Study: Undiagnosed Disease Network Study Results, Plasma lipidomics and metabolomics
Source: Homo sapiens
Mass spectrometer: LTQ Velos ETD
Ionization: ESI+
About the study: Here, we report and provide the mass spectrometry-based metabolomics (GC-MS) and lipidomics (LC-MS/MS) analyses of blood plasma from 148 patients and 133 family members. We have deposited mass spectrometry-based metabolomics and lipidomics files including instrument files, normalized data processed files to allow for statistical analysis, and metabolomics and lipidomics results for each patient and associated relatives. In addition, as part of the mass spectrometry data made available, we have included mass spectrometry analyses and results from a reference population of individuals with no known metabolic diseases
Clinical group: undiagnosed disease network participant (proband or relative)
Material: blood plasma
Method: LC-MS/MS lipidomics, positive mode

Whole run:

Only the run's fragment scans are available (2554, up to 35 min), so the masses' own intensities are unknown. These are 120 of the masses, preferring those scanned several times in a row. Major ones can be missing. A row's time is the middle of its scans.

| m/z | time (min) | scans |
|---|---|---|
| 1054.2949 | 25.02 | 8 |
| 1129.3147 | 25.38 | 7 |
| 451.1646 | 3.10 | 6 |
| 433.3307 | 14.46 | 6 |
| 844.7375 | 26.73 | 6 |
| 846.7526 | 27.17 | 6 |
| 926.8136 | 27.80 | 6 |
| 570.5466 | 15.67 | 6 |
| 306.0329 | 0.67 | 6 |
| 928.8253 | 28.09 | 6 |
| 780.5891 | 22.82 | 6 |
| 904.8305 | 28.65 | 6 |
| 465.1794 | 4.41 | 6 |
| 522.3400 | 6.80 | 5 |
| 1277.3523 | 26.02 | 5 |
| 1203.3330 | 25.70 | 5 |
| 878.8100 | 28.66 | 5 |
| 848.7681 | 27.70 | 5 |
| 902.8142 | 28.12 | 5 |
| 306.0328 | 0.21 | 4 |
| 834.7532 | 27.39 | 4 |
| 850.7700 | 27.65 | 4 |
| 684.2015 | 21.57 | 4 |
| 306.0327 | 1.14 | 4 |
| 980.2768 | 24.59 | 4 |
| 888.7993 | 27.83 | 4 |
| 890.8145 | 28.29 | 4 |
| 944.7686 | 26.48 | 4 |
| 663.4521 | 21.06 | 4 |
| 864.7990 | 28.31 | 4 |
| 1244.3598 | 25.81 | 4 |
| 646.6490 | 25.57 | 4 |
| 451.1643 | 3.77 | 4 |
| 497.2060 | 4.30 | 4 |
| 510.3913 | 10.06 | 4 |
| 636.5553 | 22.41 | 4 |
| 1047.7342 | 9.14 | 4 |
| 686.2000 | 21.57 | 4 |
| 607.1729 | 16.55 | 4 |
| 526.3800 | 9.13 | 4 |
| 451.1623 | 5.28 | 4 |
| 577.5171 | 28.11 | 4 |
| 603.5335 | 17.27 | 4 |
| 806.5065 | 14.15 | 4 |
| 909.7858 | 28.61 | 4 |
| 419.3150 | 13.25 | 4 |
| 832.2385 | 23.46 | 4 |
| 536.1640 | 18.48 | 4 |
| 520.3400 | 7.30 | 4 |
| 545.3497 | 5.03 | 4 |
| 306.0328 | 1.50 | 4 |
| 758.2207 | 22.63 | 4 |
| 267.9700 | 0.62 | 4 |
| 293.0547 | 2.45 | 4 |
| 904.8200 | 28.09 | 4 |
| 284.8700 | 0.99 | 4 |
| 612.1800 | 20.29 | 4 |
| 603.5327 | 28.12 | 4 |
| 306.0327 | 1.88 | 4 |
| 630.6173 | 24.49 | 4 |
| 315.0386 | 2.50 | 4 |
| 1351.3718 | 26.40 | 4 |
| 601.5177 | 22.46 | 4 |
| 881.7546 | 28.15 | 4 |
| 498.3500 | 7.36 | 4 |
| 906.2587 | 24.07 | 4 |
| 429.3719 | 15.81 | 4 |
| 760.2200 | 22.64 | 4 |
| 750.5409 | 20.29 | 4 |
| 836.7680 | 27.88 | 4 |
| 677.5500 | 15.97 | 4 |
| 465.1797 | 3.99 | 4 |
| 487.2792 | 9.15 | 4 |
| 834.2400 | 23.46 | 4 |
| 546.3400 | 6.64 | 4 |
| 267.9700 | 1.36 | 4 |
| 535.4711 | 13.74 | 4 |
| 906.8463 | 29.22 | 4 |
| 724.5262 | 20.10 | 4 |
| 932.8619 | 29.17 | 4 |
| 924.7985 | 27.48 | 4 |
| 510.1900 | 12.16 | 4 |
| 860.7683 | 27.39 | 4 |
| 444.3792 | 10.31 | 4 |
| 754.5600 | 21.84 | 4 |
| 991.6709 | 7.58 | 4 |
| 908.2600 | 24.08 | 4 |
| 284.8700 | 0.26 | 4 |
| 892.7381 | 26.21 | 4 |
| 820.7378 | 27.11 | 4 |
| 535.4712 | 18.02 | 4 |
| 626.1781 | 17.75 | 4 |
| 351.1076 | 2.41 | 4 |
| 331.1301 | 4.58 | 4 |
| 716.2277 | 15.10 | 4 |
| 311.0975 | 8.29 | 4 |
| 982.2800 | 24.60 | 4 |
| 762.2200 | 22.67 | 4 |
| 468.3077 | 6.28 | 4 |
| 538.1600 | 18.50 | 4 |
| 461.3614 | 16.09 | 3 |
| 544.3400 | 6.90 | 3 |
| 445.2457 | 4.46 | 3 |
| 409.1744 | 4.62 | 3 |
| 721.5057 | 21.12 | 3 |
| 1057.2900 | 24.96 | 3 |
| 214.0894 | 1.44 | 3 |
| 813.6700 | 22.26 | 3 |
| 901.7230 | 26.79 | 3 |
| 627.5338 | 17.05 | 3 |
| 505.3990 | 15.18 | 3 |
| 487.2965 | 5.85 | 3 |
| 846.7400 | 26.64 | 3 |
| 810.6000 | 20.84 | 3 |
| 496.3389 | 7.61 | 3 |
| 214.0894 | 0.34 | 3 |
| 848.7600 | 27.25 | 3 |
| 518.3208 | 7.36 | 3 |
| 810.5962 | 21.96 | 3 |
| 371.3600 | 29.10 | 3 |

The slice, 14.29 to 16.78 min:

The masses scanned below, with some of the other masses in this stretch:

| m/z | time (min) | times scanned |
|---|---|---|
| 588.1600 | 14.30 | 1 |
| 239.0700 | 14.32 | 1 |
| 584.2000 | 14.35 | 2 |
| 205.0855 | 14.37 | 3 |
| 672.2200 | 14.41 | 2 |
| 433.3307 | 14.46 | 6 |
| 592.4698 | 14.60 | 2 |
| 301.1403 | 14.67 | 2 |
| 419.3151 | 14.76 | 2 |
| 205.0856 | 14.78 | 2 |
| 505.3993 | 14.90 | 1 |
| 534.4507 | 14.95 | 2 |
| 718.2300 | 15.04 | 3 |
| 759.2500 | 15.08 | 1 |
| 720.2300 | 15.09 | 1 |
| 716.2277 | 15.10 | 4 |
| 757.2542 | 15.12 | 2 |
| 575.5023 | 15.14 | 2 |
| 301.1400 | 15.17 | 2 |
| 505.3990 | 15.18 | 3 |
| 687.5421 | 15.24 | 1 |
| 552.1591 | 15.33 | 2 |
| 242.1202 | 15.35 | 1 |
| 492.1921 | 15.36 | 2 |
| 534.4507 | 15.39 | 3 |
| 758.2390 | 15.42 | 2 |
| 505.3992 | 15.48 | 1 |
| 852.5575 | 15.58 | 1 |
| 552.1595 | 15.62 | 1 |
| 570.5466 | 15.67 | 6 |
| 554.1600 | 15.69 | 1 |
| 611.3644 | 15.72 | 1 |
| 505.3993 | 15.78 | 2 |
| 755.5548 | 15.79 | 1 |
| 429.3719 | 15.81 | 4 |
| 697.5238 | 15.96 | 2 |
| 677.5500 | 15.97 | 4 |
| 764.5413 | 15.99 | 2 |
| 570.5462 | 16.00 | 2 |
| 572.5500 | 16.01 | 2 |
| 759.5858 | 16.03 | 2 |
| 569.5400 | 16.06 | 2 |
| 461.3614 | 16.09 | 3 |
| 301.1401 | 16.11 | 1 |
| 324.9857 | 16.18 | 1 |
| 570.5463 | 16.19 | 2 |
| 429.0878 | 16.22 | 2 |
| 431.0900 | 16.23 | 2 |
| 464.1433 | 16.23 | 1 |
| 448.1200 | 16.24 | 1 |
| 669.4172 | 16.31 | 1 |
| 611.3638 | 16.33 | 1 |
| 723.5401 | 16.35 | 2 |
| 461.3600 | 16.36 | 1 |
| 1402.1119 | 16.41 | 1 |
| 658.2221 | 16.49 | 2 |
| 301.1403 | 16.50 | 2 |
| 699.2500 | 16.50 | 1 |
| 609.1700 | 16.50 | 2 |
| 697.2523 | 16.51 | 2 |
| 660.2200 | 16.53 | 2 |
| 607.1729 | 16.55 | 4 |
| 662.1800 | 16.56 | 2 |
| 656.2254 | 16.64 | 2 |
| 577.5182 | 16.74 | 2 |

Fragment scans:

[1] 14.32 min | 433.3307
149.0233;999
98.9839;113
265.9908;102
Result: Ion C27H45O4+, likely [M+H]+ of C27H44O4; structure open. Likely class: Benzene and substituted derivatives.
Chance of each structure for C27H44O4 [M+H]+: 2-O-decyl 1-O-nonyl benzene-1,2-dicarboxylate, CCCCCCCCCCOC(=O)c1ccccc1C(=O)OCCCCCCCCC (0.10); none of these (0.90)

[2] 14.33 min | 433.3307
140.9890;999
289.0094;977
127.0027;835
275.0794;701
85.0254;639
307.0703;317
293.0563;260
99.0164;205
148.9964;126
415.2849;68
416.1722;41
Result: Tentative composition C27H45O4+. A better scan would help confirm this. Much of the strong signal is not assigned to this ion.

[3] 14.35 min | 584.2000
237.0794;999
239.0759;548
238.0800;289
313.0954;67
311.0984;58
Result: Tentative composition C26H34NO14+. A better scan would help confirm this.

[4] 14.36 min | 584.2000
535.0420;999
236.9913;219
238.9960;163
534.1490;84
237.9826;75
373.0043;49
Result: Tentative composition C26H34NO14+. A better scan would help confirm this. Much of the strong signal is not assigned to this ion.

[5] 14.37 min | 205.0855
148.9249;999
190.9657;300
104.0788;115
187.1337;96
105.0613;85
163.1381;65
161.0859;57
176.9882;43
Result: Tentative composition C12H13O3+. A better scan would help confirm this. Much of the strong signal is not assigned to this ion.

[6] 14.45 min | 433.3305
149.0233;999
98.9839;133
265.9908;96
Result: Ion C27H45O4+, likely [M+H]+ of C27H44O4; structure open.
Chance of each structure for C27H44O4 [M+H]+: 2-O-decyl 1-O-nonyl benzene-1,2-dicarboxylate, CCCCCCCCCCOC(=O)c1ccccc1C(=O)OCCCCCCCCC (0.10); none of these (0.90)

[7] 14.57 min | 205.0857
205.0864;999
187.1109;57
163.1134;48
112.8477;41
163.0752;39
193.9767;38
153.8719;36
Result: Precursor loses C2H2O to 163.0752. Tentative composition C12H13O3+. A better scan would help confirm this.

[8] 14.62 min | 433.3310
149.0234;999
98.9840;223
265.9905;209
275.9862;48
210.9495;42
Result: Ion C27H45O4+, likely [M+H]+ of C27H44O4; structure open.
Chance of each structure for C27H44O4 [M+H]+: 2-O-decyl 1-O-nonyl benzene-1,2-dicarboxylate, CCCCCCCCCCOC(=O)c1ccccc1C(=O)OCCCCCCCCC (0.10); none of these (0.90)

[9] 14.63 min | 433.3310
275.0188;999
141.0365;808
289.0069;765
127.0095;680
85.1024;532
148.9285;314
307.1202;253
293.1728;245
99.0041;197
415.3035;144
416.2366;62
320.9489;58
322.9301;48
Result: Tentative composition C27H45O4+. A better scan would help confirm this. Much of the strong signal is not assigned to this ion.

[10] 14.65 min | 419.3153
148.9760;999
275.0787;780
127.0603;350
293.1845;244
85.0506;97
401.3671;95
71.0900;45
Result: Ion formula C26H43O4+; adduct and structure open. A better scan would help confirm this. Much of the strong signal is not assigned to this ion.

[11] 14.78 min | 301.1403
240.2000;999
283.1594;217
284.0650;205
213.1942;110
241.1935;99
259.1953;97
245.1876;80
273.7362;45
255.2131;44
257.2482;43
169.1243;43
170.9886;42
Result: Ion formula C16H22NaO4+; adduct and structure open. Another ion of the same compound would help confirm this.

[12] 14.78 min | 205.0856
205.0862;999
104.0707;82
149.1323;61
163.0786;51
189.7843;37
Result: Tentative composition C12H13O3+. A better scan would help confirm this.

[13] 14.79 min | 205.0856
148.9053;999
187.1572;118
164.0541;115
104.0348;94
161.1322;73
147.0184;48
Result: Tentative composition C12H13O3+. A better scan would help confirm this. Much of the strong signal is not assigned to this ion.

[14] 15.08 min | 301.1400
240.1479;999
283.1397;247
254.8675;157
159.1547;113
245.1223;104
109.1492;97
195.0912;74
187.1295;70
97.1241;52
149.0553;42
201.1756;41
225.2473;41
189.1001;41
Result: Ion formula C16H22NaO4+; adduct and structure open. Another ion of the same compound would help confirm this.

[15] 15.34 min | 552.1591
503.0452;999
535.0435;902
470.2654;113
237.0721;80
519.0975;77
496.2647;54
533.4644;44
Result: Reads as siloxane background ion. A better scan would help confirm this.

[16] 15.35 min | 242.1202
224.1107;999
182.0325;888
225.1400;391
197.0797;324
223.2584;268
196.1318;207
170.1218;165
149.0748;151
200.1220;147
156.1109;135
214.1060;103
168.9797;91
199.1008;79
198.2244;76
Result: Precursor loses H2O to 224.1107. Tentative composition C12H20NO2S+. Much of the strong signal is not assigned to this ion.

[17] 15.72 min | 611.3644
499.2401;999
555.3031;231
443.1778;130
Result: Precursor loses C4H8 to 555.3031. Tentative composition C40H52O3P+.
Chance of each structure for C40H51O3P [M+H]+: CC(C)(C)c1ccc(OP(Oc2ccc(-c3ccccc3)cc2)Oc2ccc(C(C)(C)C)cc2C(C)(C)C)c(C(C)(C)C)c1 (in silico) (0.10); none of these (0.90)

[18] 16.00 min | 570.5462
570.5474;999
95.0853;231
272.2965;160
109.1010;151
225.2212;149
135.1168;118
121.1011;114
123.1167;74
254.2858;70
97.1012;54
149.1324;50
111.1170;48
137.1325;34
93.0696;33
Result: Small ions: 135.1168 C10H15+, 123.1167 C9H15+, 121.1011 C9H13+, 109.1010 C8H13+, 95.0853 C7H11+. No formula scored well. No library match.

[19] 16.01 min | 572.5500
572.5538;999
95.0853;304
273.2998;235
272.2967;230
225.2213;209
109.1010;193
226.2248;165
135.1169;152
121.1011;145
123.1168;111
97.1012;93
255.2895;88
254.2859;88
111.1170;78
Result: Small ions: 135.1169 C10H15+, 123.1168 C9H15+, 121.1011 C9H13+, 109.1010 C8H13+, 95.0853 C7H11+. No formula scored well. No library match.

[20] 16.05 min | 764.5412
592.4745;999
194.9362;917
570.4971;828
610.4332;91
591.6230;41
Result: Tentative composition C40H79NO10P+. A better scan would help confirm this.

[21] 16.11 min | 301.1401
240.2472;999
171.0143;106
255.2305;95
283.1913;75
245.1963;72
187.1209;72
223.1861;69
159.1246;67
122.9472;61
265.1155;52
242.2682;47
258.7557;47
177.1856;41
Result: Ion formula C16H22NaO4+; adduct and structure open. Another ion of the same compound would help confirm this.

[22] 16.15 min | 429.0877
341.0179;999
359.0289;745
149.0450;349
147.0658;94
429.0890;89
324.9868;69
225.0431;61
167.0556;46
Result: Reads as siloxane background ion.

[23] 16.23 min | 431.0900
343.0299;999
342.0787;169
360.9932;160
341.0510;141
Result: Reads as inorganic or metal-containing ion. A better scan would help confirm this.

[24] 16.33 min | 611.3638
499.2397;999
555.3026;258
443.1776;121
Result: Precursor loses C4H8 to 555.3026. Peaks explained: 555.3026 C36H44O3P+, 499.2397 C32H36O3P+. Tentative composition C40H52O3P+.
Chance of each structure for C40H51O3P [M+H]+: CC(C)(C)c1ccc(OP(Oc2ccc(-c3ccccc3)cc2)Oc2ccc(C(C)(C)C)cc2C(C)(C)C)c(C(C)(C)C)c1 (in silico) (0.10); none of these (0.90)

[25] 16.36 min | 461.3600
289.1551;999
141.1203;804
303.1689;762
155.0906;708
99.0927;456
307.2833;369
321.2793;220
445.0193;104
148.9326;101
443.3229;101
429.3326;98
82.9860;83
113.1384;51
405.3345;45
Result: Tentative composition C29H49O4+. A better scan would help confirm this. Much of the strong signal is not assigned to this ion.

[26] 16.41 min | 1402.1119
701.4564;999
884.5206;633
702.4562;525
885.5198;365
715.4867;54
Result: Tentative composition C78H155N4O12P2+. Another ion of the same compound would help confirm this. Much of the strong signal is not assigned to this ion.

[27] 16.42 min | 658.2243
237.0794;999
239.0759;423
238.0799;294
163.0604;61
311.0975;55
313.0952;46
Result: Formula candidates: C34H37NNaO11+ 0.12. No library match.

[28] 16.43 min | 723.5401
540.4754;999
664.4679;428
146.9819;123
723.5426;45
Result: Precursor loses C3H9N to 664.4679. A weak lead: SM 34:2;O2, C39H77N2O6P, [M+Na]+.

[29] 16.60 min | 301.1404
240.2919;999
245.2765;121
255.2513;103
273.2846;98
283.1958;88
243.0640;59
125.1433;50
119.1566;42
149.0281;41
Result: Ion formula C16H22NaO4+; adduct and structure open. Another ion of the same compound would help confirm this. Much of the strong signal is not assigned to this ion.

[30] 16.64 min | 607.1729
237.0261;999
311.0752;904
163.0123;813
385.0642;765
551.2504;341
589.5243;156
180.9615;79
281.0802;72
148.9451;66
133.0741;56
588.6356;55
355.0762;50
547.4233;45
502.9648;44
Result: Formula candidates: C22H36KN2O15+ 0.12. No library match.

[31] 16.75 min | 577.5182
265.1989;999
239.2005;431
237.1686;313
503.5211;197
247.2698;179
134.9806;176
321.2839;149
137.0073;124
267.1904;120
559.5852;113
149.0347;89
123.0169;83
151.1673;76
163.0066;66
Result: Tentative composition C37H69O4+. Much of the strong signal is not assigned to this ion.

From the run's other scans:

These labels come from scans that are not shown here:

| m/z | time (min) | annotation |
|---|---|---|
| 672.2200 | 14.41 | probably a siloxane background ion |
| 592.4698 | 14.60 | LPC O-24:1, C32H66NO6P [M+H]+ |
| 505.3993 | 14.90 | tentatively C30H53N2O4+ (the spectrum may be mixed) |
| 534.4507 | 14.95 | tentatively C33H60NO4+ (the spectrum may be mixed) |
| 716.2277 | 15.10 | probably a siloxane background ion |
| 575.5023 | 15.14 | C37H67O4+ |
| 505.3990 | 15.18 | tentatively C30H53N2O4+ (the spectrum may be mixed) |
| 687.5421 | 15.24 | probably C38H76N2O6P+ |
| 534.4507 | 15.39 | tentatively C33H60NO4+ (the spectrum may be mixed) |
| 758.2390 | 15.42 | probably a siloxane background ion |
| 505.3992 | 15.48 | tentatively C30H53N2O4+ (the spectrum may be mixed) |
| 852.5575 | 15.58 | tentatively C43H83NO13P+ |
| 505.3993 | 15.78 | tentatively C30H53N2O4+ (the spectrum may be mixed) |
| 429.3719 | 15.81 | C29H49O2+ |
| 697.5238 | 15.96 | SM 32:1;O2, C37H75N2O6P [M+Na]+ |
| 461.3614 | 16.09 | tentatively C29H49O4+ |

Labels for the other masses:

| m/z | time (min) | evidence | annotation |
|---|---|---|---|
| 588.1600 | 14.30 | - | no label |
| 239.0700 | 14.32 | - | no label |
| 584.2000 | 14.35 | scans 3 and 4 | tentatively C26H34NO14+ |
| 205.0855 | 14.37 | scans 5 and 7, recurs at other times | tentatively C12H13O3+ (the spectrum may be mixed) (perhaps background, or a peak's tail) |
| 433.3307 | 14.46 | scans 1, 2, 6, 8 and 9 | probably C27H44O4 [M+H]+ |
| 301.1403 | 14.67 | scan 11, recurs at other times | probably C16H22NaO4+ (perhaps background, or a peak's tail) |
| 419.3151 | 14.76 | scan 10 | probably C26H43O4+ (the spectrum may be mixed) |
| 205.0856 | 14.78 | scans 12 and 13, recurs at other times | tentatively C12H13O3+ (perhaps background, or a peak's tail) |
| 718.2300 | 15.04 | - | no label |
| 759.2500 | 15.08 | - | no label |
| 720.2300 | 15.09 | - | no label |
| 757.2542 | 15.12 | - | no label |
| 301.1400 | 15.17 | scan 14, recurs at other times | probably C16H22NaO4+ (perhaps background, or a peak's tail) |
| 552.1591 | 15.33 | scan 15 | probably a siloxane background ion |
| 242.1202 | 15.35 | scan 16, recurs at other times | tentatively C12H20NO2S+ (the spectrum may be mixed) (perhaps background, or a peak's tail) |
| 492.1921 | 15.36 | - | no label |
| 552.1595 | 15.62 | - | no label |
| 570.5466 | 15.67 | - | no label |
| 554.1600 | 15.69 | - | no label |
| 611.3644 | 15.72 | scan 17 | tentatively C40H52O3P+ |
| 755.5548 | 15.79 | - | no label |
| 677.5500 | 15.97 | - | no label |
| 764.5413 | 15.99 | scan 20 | tentatively C40H79NO10P+ |
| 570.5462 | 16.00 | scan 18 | no label |
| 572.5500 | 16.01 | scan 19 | no label |
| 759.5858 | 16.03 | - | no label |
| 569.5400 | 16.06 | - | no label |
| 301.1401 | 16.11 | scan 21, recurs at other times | probably C16H22NaO4+ (perhaps background, or a peak's tail) |
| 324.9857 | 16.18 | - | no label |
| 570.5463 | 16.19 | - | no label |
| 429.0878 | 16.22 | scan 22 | probably a siloxane background ion |
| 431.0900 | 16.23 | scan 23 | probably an inorganic or metal-containing ion |
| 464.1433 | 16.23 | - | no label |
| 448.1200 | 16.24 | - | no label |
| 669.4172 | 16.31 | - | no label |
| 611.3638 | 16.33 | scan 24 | tentatively C40H52O3P+ |
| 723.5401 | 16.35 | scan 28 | tentatively SM 34:2;O2, C39H77N2O6P [M+Na]+ |
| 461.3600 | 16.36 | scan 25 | tentatively C29H49O4+ (the spectrum may be mixed) |
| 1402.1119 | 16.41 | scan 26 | tentatively C78H155N4O12P2+ (the spectrum may be mixed) |
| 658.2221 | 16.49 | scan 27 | no label |
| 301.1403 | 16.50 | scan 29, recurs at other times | probably C16H22NaO4+ (the spectrum may be mixed) (perhaps background, or a peak's tail) |
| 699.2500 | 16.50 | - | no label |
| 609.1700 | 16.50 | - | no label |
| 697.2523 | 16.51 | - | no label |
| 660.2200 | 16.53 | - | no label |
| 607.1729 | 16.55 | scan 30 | no label |
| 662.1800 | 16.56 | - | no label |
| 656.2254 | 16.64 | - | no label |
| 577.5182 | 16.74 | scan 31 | tentatively C37H69O4+ (the spectrum may be mixed) |